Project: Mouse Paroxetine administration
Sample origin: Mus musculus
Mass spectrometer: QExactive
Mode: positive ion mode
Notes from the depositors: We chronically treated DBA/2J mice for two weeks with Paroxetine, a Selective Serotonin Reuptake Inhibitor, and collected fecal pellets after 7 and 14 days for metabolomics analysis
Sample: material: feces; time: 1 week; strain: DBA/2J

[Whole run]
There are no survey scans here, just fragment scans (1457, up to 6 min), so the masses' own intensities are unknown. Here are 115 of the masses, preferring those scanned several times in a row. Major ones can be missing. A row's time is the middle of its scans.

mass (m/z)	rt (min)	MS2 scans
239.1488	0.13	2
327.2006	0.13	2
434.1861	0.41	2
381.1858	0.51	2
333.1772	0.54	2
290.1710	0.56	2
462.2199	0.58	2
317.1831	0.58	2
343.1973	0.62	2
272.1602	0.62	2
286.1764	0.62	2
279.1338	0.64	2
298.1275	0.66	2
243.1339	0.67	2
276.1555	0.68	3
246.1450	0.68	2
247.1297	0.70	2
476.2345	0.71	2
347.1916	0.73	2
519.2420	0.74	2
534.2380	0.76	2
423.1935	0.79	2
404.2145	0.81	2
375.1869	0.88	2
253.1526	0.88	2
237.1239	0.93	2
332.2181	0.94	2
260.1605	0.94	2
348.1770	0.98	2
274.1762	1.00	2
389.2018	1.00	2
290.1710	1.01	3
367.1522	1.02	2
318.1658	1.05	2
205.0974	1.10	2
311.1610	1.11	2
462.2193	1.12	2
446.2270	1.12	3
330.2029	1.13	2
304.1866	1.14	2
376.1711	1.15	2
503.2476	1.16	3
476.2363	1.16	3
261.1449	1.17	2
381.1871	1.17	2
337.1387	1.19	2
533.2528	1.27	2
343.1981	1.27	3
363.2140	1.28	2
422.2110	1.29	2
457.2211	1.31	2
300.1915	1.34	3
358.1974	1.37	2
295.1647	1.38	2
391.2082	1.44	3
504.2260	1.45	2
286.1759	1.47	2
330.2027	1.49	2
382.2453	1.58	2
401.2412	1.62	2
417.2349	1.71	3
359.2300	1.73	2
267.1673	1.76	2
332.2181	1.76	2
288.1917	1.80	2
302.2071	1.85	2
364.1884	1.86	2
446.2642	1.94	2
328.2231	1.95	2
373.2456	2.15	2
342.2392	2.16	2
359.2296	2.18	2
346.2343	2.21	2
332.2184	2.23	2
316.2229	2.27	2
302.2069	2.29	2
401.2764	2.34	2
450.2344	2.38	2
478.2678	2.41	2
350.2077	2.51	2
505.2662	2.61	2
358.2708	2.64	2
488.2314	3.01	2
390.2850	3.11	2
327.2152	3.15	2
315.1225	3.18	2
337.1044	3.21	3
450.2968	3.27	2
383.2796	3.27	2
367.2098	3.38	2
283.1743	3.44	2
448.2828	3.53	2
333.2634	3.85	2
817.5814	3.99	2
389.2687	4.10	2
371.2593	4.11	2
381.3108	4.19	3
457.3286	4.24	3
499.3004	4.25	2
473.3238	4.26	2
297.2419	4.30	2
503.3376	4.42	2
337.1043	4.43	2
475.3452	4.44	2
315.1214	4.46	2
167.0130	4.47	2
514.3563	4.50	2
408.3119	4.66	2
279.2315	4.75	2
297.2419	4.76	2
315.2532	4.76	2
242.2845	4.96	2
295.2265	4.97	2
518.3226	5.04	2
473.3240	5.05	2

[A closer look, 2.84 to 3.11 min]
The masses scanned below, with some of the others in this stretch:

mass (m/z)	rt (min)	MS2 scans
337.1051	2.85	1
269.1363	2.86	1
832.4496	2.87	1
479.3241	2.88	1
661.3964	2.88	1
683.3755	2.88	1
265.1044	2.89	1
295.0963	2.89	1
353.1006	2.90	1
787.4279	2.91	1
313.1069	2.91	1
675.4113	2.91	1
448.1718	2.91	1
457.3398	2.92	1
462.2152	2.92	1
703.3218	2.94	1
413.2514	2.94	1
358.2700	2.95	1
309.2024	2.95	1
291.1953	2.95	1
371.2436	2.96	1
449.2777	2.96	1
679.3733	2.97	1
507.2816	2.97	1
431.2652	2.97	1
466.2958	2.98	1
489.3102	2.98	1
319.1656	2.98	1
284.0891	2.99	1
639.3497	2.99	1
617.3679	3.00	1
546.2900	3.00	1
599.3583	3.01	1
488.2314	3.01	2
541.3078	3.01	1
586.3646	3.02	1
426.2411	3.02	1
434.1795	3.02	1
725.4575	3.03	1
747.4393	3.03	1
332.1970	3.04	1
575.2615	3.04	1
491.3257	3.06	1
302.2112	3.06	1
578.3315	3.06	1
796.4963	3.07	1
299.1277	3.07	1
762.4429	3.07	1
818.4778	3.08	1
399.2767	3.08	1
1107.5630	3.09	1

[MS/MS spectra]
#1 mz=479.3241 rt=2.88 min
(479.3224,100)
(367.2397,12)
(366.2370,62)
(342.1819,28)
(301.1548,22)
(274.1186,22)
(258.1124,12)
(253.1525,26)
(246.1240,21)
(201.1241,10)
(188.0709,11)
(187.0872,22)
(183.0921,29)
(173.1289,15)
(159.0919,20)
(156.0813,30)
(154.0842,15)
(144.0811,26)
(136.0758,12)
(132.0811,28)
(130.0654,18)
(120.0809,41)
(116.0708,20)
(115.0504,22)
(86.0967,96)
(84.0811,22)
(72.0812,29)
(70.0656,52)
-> Fragments with one fitting formula: 159.0919 C10H11N2+, 156.0813 C11H10N+, 144.0811 C10H10N+, 132.0811 C9H10N+, 130.0654 C9H8N+, 116.0708 C5H10NO2+, 115.0504 C4H7N2O2+, 86.0967 C5H12N+, 84.0811 C5H10N+, 72.0812 C4H10N+, 70.0656 C4H8N+. Possible markers: 159.0919 (tryptophan immonium), 130.0654 (indole methylene), 84.0811 (lysine or pipecolate immonium).

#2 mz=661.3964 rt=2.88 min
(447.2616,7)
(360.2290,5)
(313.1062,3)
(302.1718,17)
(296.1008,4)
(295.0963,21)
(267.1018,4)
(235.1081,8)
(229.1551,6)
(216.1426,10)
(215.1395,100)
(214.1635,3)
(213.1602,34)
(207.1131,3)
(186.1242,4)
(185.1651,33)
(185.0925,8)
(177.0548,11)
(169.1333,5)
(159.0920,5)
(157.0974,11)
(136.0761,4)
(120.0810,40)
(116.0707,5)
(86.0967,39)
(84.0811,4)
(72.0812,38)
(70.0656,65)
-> Fragments with one fitting formula: 159.0920 C10H11N2+, 86.0967 C5H12N+, 72.0812 C4H10N+, 70.0656 C4H8N+. Possible markers: 86.0967 (leucine or isoleucine immonium), 70.0656 (proline immonium).

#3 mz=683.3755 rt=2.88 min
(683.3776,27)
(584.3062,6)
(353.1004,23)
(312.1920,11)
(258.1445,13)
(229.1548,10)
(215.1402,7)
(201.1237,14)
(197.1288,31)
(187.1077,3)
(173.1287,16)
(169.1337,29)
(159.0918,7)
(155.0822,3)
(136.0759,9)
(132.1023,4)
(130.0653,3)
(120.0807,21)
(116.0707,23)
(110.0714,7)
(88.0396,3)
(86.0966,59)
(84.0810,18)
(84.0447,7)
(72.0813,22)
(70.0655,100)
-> Ion formula probably C33H52N6NaO8+. Another ion of the same compound would help confirm this. Estimated probability 0.52.
Peaks:
  m/z 70.0655 C4H8N+
  m/z 72.0813 C4H10N+
  m/z 84.0447 C4H6NO+
  m/z 84.0810 C5H10N+
  m/z 86.0966 C5H12N+
  m/z 110.0714 C5H8N3+
  m/z 116.0707 C5H10NO2+
  m/z 136.0759 C8H10NO+
  m/z 159.0918 C10H11N2+
  m/z 169.1337 C9H17N2O+
  m/z 173.1287 C8H17N2O2+
  m/z 197.1288 C10H17N2O2+
  m/z 201.1237 C9H17N2O3+
  m/z 229.1548 C11H21N2O3+
  m/z 258.1445 C11H20N3O4+
  m/z 683.3776 precursor

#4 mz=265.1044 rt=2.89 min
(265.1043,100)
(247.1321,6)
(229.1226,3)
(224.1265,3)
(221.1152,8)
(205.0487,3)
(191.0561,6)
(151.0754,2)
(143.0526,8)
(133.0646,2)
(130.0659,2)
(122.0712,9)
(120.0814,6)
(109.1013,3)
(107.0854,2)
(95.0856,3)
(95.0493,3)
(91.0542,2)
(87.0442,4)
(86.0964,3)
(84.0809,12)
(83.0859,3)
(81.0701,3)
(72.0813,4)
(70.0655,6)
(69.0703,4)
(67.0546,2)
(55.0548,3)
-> Ranked ion formulas (unconfirmed): C10H13N6O3+ 0.18. Neutral losses: CO2 to 221.1152. Fragments with one fitting formula: 122.0712 C6H8N3+, 109.1013 C8H13+, 107.0854 C8H11+, 95.0856 C7H11+, 91.0542 C7H7+, 87.0442 C4H7O2+, 86.0964 C5H12N+, 84.0809 C5H10N+, 83.0859 C6H11+, 81.0701 C6H9+, 72.0813 C4H10N+, 70.0655 C4H8N+, 69.0703 C5H9+, 67.0546 C5H7+, 55.0548 C4H7+. Possible markers: 91.0542 (benzyl or tropylium), 86.0964 (leucine or isoleucine immonium), 84.0809 (lysine or pipecolate immonium).

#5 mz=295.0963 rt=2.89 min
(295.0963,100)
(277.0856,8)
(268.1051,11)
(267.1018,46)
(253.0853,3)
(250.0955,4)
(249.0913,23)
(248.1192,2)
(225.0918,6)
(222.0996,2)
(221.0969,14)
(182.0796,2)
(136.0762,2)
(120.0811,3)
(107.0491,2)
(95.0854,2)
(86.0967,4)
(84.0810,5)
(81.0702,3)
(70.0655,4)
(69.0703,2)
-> Ranked ion formulas (unconfirmed): C13H16ClN4O2+ 0.30; C10H19N2O6S+ 0.27. Neutral losses: H2O to 277.0856, CO to 267.1018, CH2O2 to 249.0913, C2H2O3 to 221.0969. Fragments with one fitting formula: 95.0854 C7H11+, 86.0967 C5H12N+, 84.0810 C5H10N+, 81.0702 C6H9+, 70.0655 C4H8N+, 69.0703 C5H9+.

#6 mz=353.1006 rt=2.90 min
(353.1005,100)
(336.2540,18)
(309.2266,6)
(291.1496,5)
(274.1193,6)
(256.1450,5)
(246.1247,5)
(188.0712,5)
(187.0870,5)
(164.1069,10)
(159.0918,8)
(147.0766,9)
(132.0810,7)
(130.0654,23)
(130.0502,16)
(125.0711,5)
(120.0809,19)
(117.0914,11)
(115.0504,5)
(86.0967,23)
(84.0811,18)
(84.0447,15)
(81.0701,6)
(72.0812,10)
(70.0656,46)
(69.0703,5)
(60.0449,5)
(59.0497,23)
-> Fragments with one fitting formula: 159.0918 C10H11N2+, 147.0766 C5H11N2O3+, 132.0810 C9H10N+, 130.0654 C9H8N+, 130.0502 C5H8NO3+, 117.0914 C6H13O2+, 115.0504 C4H7N2O2+, 86.0967 C5H12N+, 84.0811 C5H10N+, 84.0447 C4H6NO+, 81.0701 C6H9+, 72.0812 C4H10N+, 70.0656 C4H8N+, 69.0703 C5H9+, 60.0449 C2H6NO+, 59.0497 C3H7O+. Possible markers: 159.0918 (tryptophan immonium), 130.0654 (indole methylene), 86.0967 (leucine or isoleucine immonium).

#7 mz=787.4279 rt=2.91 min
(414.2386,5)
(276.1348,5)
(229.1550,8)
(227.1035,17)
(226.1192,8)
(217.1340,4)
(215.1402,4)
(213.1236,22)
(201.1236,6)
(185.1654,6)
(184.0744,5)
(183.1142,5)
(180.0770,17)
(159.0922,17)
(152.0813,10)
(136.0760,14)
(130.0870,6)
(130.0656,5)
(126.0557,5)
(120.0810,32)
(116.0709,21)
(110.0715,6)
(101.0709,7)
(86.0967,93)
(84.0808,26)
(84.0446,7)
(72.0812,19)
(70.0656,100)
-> Fragments with one fitting formula: 159.0922 C10H11N2+, 152.0813 C7H10N3O+, 130.0870 C6H12NO2+, 116.0709 C5H10NO2+, 101.0709 C4H9N2O+, 86.0967 C5H12N+, 84.0808 C5H10N+, 84.0446 C4H6NO+, 72.0812 C4H10N+, 70.0656 C4H8N+. Possible markers: 159.0922 (tryptophan immonium), 84.0808 (lysine or pipecolate immonium), 70.0656 (proline immonium).

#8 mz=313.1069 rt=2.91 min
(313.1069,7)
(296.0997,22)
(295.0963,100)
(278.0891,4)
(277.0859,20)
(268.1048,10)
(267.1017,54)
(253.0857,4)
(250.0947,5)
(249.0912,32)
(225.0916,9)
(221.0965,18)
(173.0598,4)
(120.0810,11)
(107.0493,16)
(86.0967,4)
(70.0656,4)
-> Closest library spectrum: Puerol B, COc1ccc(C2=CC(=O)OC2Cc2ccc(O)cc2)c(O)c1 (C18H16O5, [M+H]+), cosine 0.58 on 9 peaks; too weak to name it. Neutral losses: H2O to 295.0963, 2 H2O to 277.0859, CH2O2 to 267.1017, CH2O2 + H2O to 249.0912.

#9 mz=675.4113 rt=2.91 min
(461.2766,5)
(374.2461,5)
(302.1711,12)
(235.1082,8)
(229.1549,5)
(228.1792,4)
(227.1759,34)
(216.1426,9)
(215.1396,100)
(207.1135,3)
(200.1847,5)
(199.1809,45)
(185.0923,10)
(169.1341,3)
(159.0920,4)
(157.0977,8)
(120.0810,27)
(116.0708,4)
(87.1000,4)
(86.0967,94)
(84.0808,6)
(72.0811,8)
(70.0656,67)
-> Fragments with one fitting formula: 86.0967 C5H12N+, 84.0808 C5H10N+, 72.0811 C4H10N+, 70.0656 C4H8N+. Possible markers: 86.0967 (leucine or isoleucine immonium), 70.0656 (proline immonium).

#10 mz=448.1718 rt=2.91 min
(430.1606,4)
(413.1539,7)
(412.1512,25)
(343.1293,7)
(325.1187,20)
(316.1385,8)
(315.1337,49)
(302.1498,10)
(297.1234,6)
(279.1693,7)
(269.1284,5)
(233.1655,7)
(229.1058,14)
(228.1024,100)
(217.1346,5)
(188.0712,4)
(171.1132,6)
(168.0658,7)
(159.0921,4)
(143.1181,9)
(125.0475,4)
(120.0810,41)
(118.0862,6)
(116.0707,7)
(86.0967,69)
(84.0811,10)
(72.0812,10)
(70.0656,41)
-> Ranked ion formulas (unconfirmed): C21H26N3O8+ 0.71. The first would be C21H25N3O8 as [M+H]+. Under C21H26N3O8+: assigned product ions: 430.1606 C21H24N3O7+, 412.1512 C21H22N3O6+, 343.1293 C18H19N2O5+, 325.1187 C18H17N2O4+, 315.1337 C17H19N2O4+, 302.1498 C16H20N3O3+, 297.1234 C17H17N2O3+, 279.1693 C15H23N2O3+, 269.1284 C16H17N2O2+, 233.1655 C14H21N2O+, 228.1024 C14H14NO2+, 217.1346 C13H17N2O+, 188.0712 C11H10NO2+, 171.1132 C8H15N2O2+, 168.0658 C8H10NO3+, 159.0921 C10H11N2+, 143.1181 C7H15N2O+, 118.0862 C5H12NO2+, 116.0707 C5H10NO2+, 86.0967 C5H12N+, 84.0811 C5H10N+, 72.0812 C4H10N+, 70.0656 C4H8N+. Neutral losses: 2 H2O to 412.1512.

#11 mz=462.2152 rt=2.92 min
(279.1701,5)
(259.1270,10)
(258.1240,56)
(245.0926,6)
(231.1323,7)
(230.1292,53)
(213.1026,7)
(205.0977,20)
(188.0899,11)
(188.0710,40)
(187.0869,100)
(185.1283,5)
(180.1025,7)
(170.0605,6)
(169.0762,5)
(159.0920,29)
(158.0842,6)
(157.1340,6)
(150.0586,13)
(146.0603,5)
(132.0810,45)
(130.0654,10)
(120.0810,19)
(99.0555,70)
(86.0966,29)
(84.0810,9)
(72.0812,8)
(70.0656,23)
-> [M+H]+ of C25H27N5O4; probably CC(N)C(=O)NC(Cc1c[nH]c2ccccc12)C(=O)NC(Cc1c[nH]c2ccccc12)C(=O)O or a near isomer. Estimated probability 0.75. Likely class: Polypeptides.
Peaks:
  m/z 70.0656 C4H8N+
  m/z 72.0812 C4H10N+
  m/z 84.0810 C5H10N+
  m/z 86.0966 C5H12N+
  m/z 99.0555 C4H7N2O+
  m/z 130.0654 C9H8N+
  m/z 132.0810 C9H10N+
  m/z 146.0603 C9H8NO+
  m/z 157.1340 C8H17N2O+
  m/z 159.0920 C10H11N2+
  m/z 169.0762 C11H9N2+
  m/z 170.0605 C11H8NO+
  m/z 180.1025 C10H14NO2+
  m/z 185.1283 C9H17N2O2+
  m/z 187.0869 C11H11N2O+
  m/z 188.0710 C11H10NO2+
  m/z 205.0977 C11H13N2O2+
  m/z 213.1026 C13H13N2O+
  m/z 230.1292 C13H16N3O+
  m/z 245.0926 C13H13N2O3+
  m/z 258.1240 C14H16N3O2+
  m/z 279.1701 C15H23N2O3+ (C10H5N3O lost)

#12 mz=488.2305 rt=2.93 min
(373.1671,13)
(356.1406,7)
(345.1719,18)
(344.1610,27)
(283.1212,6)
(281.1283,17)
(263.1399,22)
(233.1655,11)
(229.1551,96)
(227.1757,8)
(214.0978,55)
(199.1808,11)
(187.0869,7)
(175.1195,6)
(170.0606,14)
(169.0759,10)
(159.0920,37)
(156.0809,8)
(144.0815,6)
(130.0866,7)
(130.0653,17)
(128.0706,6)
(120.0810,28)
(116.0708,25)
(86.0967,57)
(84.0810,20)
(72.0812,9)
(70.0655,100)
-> [M+H]+ of C27H29N5O4; probably NC(Cc1c[nH]c2ccccc12)C(=O)NC(Cc1c[nH]c2ccccc12)C(=O)N1CCCC1C(=O)O or a near isomer. Estimated probability 0.72.
Peaks:
  m/z 70.0655 C4H8N+
  m/z 72.0812 C4H10N+
  m/z 84.0810 C5H10N+
  m/z 86.0967 C5H12N+
  m/z 116.0708 C5H10NO2+
  m/z 128.0706 C6H10NO2+
  m/z 130.0653 C9H8N+
  m/z 130.0866 C6H12NO2+
  m/z 144.0815 C10H10N+
  m/z 156.0809 C11H10N+
  m/z 159.0920 C10H11N2+
  m/z 169.0759 C11H9N2+
  m/z 170.0606 C11H8NO+
  m/z 175.1195 C6H15N4O2+
  m/z 187.0869 C11H11N2O+
  m/z 214.0978 C12H12N3O+
  m/z 229.1551 C11H21N2O3+
  m/z 233.1655 C14H21N2O+
  m/z 263.1399 C14H19N2O3+
  m/z 281.1283 C17H17N2O2+
  m/z 344.1610 C18H22N3O4+ (C9H8N2 lost)
  m/z 345.1719 C21H21N4O+ (C6H9NO3 lost)
  m/z 356.1406 C22H18N3O2+ (C5H12N2O2 lost)
  m/z 373.1671 C22H21N4O2+ (C5H9NO2 lost)

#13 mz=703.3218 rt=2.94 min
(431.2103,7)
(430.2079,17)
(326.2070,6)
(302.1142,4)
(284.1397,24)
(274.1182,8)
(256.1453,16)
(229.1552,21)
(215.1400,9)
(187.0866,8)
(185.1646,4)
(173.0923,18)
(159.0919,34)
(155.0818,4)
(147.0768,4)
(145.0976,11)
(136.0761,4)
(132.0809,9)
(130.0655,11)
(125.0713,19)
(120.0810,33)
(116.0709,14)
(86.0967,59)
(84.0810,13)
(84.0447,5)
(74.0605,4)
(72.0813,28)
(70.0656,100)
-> [M+H]+ of C35H42N8O8; a weak lead is NC(=O)CCC(NC(=O)C(Cc1c[nH]c2ccccc12)NC(=O)C1CCCN1C(=O)C(Cc1c[nH]c2ccccc12)NC(=O)C(N)CO)C(=O)O or something close to it. Estimated probability 0.64. Likely class: Polypeptides. A better scan would help confirm this.
Peaks:
  m/z 70.0656 C4H8N+
  m/z 72.0813 C4H10N+
  m/z 74.0605 C3H8NO+
  m/z 84.0447 C4H6NO+
  m/z 84.0810 C5H10N+
  m/z 86.0967 C5H12N+
  m/z 116.0709 C5H10NO2+
  m/z 125.0713 C6H9N2O+
  m/z 130.0655 C9H8N+
  m/z 132.0809 C9H10N+
  m/z 136.0761 C8H10NO+
  m/z 145.0976 C6H13N2O2+
  m/z 147.0768 C5H11N2O3+
  m/z 155.0818 C7H11N2O2+
  m/z 159.0919 C10H11N2+
  m/z 173.0923 C7H13N2O3+
  m/z 185.1646 C10H21N2O+
  m/z 187.0866 C11H11N2O+
  m/z 215.1400 C10H19N2O3+
  m/z 229.1552 C11H21N2O3+
  m/z 256.1453 C15H18N3O+
  m/z 274.1182 C14H16N3O3+
  m/z 284.1397 C16H18N3O2+
  m/z 326.2070 C16H28N3O4+
  m/z 430.2079 C21H28N5O5+

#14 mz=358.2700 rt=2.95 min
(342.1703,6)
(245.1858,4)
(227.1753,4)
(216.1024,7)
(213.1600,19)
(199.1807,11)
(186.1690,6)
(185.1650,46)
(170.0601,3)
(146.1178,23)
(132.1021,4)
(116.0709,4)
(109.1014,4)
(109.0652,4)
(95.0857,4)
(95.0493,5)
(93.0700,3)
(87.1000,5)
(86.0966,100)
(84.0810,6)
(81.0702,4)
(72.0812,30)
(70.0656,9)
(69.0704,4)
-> Likely formula C18H35N3O4 ([M+H]+, ion C18H36N3O4+). Estimated probability 0.95. Likely class: Polypeptides.
Peaks:
  m/z 70.0656 C4H8N+
  m/z 72.0812 C4H10N+
  m/z 81.0702 C6H9+
  m/z 84.0810 C5H10N+
  m/z 86.0966 C5H12N+
  m/z 95.0493 C6H7O+
  m/z 109.0652 C7H9O+
  m/z 109.1014 C8H13+
  m/z 132.1021 C6H14NO2+
  m/z 146.1178 C7H16NO2+
  m/z 185.1650 C10H21N2O+ (C8H15NO3 lost)
  m/z 199.1807 C11H23N2O+ (C7H13NO3 lost)
  m/z 213.1600 C11H21N2O2+ (C7H15NO2 lost)
  m/z 245.1858 C12H25N2O3+ (C6H11NO lost)

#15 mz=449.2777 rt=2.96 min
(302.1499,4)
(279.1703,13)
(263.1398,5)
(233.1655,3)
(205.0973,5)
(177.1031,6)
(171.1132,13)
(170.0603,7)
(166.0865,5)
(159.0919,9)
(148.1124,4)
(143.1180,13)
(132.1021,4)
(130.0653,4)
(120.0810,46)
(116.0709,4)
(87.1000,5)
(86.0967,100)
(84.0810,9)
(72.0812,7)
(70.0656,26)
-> Likely formula C23H36N4O5 ([M+H]+, ion C23H37N4O5+). Estimated probability 0.95.
Peaks:
  m/z 70.0656 C4H8N+
  m/z 72.0812 C4H10N+
  m/z 84.0810 C5H10N+
  m/z 86.0967 C5H12N+
  m/z 116.0709 C5H10NO2+
  m/z 143.1180 C7H15N2O+
  m/z 159.0919 C10H11N2+
  m/z 166.0865 C9H12NO2+
  m/z 170.0603 C11H8NO+
  m/z 171.1132 C8H15N2O2+
  m/z 177.1031 C10H13N2O+
  m/z 205.0973 C11H13N2O2+
  m/z 263.1398 C14H19N2O3+ (C9H18N2O2 lost)
  m/z 279.1703 C15H23N2O3+ (C8H14N2O2 lost)

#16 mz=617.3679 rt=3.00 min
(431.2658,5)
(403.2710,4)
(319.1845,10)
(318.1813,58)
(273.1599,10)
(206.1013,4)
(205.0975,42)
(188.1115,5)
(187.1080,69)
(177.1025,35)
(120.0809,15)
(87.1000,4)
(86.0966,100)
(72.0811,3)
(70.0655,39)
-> Likely formula C31H48N6O7 ([M+H]+, ion C31H49N6O7+). Estimated probability 0.96.
Peaks:
  m/z 70.0655 C4H8N+
  m/z 86.0966 C5H12N+
  m/z 177.1025 C10H13N2O+
  m/z 187.1080 C8H15N2O3+
  m/z 205.0975 C11H13N2O2+
  m/z 273.1599 C16H21N2O2+
  m/z 318.1813 C17H24N3O3+
  m/z 431.2658 C23H35N4O4+ (C8H14N2O3 lost)

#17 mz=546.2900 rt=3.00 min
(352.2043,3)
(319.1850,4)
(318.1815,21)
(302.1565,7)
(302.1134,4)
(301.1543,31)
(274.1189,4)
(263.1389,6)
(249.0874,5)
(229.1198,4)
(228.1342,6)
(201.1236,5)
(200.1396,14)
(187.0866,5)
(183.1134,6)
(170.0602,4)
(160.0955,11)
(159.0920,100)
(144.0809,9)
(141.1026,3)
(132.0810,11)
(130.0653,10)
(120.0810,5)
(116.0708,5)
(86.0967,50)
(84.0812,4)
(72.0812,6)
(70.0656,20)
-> Likely formula C27H39N5O7 ([M+H]+, ion C27H40N5O7+). Estimated probability 0.98.
Peaks:
  m/z 70.0656 C4H8N+
  m/z 72.0812 C4H10N+
  m/z 86.0967 C5H12N+
  m/z 116.0708 C5H10NO2+
  m/z 130.0653 C9H8N+
  m/z 132.0810 C9H10N+
  m/z 144.0809 C10H10N+
  m/z 159.0920 C10H11N2+
  m/z 183.1134 C9H15N2O2+
  m/z 187.0866 C11H11N2O+
  m/z 200.1396 C9H18N3O2+
  m/z 201.1236 C9H17N2O3+
  m/z 228.1342 C10H18N3O3+
  m/z 229.1198 C10H17N2O4+
  m/z 249.0874 C12H13N2O4+
  m/z 263.1389 C14H19N2O3+
  m/z 274.1189 C14H16N3O3+
  m/z 301.1543 C17H21N2O3+
  m/z 302.1134 C15H16N3O4+
  m/z 318.1815 C17H24N3O3+

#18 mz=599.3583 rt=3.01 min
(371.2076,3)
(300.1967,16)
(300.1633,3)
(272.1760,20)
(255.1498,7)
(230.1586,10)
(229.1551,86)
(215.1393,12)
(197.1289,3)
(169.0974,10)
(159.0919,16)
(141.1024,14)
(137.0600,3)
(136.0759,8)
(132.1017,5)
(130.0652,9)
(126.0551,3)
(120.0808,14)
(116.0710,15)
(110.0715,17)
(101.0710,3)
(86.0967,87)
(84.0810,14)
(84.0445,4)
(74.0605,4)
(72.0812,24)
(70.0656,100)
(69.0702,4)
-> Likely formula C31H46N6O6 ([M+H]+, ion C31H47N6O6+). Estimated probability 0.96. Likely class: Polypeptides.
Peaks:
  m/z 69.0702 C5H9+
  m/z 70.0656 C4H8N+
  m/z 72.0812 C4H10N+
  m/z 84.0445 C4H6NO+
  m/z 84.0810 C5H10N+
  m/z 86.0967 C5H12N+
  m/z 110.0715 C5H8N3+
  m/z 116.0710 C5H10NO2+
  m/z 130.0652 C9H8N+
  m/z 132.1017 C6H14NO2+
  m/z 136.0759 C8H10NO+
  m/z 141.1024 C7H13N2O+
  m/z 159.0919 C10H11N2+
  m/z 169.0974 C8H13N2O2+
  m/z 215.1393 C10H19N2O3+
  m/z 229.1551 C11H21N2O3+
  m/z 255.1498 C16H19N2O+
  m/z 272.1760 C16H22N3O+
  m/z 300.1967 C19H26NO2+

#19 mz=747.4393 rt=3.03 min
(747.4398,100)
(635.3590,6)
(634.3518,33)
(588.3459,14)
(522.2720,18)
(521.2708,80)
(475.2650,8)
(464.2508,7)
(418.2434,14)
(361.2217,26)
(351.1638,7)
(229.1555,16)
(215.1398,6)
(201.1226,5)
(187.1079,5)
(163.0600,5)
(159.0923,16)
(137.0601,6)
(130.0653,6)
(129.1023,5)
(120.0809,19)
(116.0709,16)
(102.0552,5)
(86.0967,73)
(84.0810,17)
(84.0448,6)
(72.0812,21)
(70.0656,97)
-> Likely formula C34H60N8O9 ([M+Na]+, ion C34H60N8NaO9+). Another ion of the same compound would help confirm this. Estimated probability 0.91.
Peaks:
  m/z 70.0656 C4H8N+
  m/z 72.0812 C4H10N+
  m/z 84.0448 C4H6NO+
  m/z 84.0810 C5H10N+
  m/z 86.0967 C5H12N+
  m/z 102.0552 C4H8NO2+
  m/z 116.0709 C5H10NO2+
  m/z 129.1023 C6H13N2O+
  m/z 130.0653 C9H8N+
  m/z 137.0601 C8H9O2+
  m/z 159.0923 C10H11N2+
  m/z 187.1079 C8H15N2O3+
  m/z 634.3518 C28H49N7NaO8+ (C6H11NO lost)
  m/z 747.4398 precursor

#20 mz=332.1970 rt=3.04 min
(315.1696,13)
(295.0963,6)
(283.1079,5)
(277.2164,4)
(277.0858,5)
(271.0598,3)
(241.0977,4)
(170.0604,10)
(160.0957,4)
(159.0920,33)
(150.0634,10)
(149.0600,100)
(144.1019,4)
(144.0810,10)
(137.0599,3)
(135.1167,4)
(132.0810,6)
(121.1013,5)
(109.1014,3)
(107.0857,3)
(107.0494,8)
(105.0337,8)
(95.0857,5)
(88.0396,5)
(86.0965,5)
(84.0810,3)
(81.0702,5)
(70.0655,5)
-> Ion formula probably C18H26N3O3+. Estimated probability 0.53.
Peaks:
  m/z 70.0655 C4H8N+
  m/z 81.0702 C6H9+
  m/z 86.0965 C5H12N+
  m/z 88.0396 C3H6NO2+
  m/z 95.0857 C7H11+
  m/z 105.0337 C7H5O+
  m/z 107.0494 C7H7O+
  m/z 121.1013 C9H13+
  m/z 132.0810 C9H10N+
  m/z 144.0810 C10H10N+ (C8H16N2O3 lost)
  m/z 144.1019 C7H14NO2+ (C11H12N2O lost)
  m/z 149.0600 C9H9O2+ (C9H17N3O lost)
  m/z 159.0920 C10H11N2+ (C8H15NO3 lost)
  m/z 170.0604 C11H8NO+ (C7H18N2O2 lost)
  m/z 315.1696 C18H23N2O3+ (NH3 lost)

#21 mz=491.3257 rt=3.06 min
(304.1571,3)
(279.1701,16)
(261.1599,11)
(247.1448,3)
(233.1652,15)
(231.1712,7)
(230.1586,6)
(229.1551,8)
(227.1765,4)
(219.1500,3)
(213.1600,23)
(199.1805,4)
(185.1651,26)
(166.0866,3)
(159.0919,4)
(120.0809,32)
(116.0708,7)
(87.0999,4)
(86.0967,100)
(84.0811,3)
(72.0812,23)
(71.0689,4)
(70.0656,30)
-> Likely formula C26H42N4O5 ([M+H]+, ion C26H43N4O5+). Estimated probability 0.98. Likely class: Polypeptides.
Peaks:
  m/z 70.0656 C4H8N+
  m/z 72.0812 C4H10N+
  m/z 86.0967 C5H12N+
  m/z 116.0708 C5H10NO2+
  m/z 159.0919 C10H11N2+
  m/z 185.1651 C10H21N2O+
  m/z 213.1600 C11H21N2O2+
  m/z 229.1551 C11H21N2O3+
  m/z 231.1712 C11H23N2O3+
  m/z 233.1652 C14H21N2O+
  m/z 261.1599 C15H21N2O2+
  m/z 279.1701 C15H23N2O3+

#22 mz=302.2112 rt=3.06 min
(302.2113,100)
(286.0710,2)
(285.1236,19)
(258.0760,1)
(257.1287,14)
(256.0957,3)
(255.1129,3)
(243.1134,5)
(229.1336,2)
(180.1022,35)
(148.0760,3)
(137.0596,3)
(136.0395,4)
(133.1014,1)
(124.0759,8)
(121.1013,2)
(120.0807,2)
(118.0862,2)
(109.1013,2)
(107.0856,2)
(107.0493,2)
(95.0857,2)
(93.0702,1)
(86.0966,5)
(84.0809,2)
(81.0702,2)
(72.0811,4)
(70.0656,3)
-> Fragments with one fitting formula: 121.1013 C9H13+, 118.0862 C5H12NO2+, 109.1013 C8H13+, 95.0857 C7H11+, 86.0966 C5H12N+, 72.0811 C4H10N+, 70.0656 C4H8N+.

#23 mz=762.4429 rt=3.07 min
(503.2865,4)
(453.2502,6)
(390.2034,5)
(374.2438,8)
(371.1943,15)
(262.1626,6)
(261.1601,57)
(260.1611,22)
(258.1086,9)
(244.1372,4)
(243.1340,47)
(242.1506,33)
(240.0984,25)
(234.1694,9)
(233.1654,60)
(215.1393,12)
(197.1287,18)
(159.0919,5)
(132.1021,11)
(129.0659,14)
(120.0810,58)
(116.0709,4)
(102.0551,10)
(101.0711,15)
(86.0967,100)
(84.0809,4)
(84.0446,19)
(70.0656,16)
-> Likely formula C37H59N7O10 ([M+H]+, ion C37H60N7O10+). Estimated probability 0.95.
Peaks:
  m/z 70.0656 C4H8N+
  m/z 84.0446 C4H6NO+
  m/z 86.0967 C5H12N+
  m/z 101.0711 C4H9N2O+
  m/z 102.0551 C4H8NO2+
  m/z 116.0709 C5H10NO2+
  m/z 129.0659 C5H9N2O2+
  m/z 132.1021 C6H14NO2+
  m/z 159.0919 C10H11N2+
  m/z 197.1287 C10H17N2O2+
  m/z 215.1393 C10H19N2O3+
  m/z 233.1654 C14H21N2O+
  m/z 242.1506 C11H20N3O3+
  m/z 243.1340 C11H19N2O4+
  m/z 261.1601 C15H21N2O2+
  m/z 371.1943 C16H27N4O6+
  m/z 374.2438 C21H32N3O3+

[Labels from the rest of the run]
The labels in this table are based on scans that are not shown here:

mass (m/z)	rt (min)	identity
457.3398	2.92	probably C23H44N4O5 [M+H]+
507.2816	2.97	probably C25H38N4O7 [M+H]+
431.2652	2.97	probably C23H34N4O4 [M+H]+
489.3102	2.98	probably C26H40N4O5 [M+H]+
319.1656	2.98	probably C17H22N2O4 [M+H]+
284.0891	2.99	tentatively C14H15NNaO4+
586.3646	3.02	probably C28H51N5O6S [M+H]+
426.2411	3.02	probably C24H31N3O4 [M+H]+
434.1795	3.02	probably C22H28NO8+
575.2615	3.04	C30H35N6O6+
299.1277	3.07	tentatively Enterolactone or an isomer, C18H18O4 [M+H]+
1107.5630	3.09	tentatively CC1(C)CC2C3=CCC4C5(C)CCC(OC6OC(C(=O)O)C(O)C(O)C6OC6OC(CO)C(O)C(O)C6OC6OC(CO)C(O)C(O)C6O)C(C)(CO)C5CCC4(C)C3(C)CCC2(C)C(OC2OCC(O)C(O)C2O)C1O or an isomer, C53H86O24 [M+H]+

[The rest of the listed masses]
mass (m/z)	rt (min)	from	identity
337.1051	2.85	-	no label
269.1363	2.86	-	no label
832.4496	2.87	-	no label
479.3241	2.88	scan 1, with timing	probably [M+Na]+ of the molecule that gives 457.3398 (C23H44N4O5)
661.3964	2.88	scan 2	no label
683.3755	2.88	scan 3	tentatively C33H52N6NaO8+
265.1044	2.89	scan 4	no label
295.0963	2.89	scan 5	no label
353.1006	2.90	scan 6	no label
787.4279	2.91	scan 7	no label
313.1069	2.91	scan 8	no label
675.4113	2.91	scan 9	no label
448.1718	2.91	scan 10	no label
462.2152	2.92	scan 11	likely CC(N)C(=O)NC(Cc1c[nH]c2ccccc12)C(=O)NC(Cc1c[nH]c2ccccc12)C(=O)O or an isomer, C25H27N5O4 [M+H]+
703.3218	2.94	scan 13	tentatively NC(=O)CCC(NC(=O)C(Cc1c[nH]c2ccccc12)NC(=O)C1CCCN1C(=O)C(Cc1c[nH]c2ccccc12)NC(=O)C(N)CO)C(=O)O or an isomer, C35H42N8O8 [M+H]+
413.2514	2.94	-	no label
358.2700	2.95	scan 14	probably C18H35N3O4 [M+H]+
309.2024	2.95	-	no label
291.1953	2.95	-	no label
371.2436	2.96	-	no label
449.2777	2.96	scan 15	probably C23H36N4O5 [M+H]+
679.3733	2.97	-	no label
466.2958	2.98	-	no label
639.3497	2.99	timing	probably [M+Na]+ of the molecule that gives 617.3679 (C31H48N6O7)
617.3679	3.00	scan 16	probably C31H48N6O7 [M+H]+
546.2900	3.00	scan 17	probably C27H39N5O7 [M+H]+
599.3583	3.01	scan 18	probably C31H46N6O6 [M+H]+
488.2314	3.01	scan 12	likely NC(Cc1c[nH]c2ccccc12)C(=O)NC(Cc1c[nH]c2ccccc12)C(=O)N1CCCC1C(=O)O or an isomer, C27H29N5O4 [M+H]+
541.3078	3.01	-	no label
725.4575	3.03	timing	probably [M+H]+ of the molecule that gives 747.4393 (C34H60N8O9)
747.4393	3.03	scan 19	probably C34H60N8O9 [M+Na]+
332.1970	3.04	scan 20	tentatively C18H26N3O3+
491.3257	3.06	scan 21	probably C26H42N4O5 [M+H]+
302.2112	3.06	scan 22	no label
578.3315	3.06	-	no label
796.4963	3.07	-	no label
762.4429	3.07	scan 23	probably C37H59N7O10 [M+H]+
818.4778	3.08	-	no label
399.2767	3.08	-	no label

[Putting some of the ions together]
- At 2.92 min, 2 masses probably come from one molecule, C23H44N4O5: 457.3398 [M+H]+ and 479.3241 [M+Na]+.
- At 3.00 min, 2 masses probably come from one molecule, C31H48N6O7: 617.3679 [M+H]+ and 639.3497 [M+Na]+.
- At 3.03 min, 2 masses probably come from one molecule, C34H60N8O9: 747.4393 [M+Na]+ and 725.4575 [M+H]+.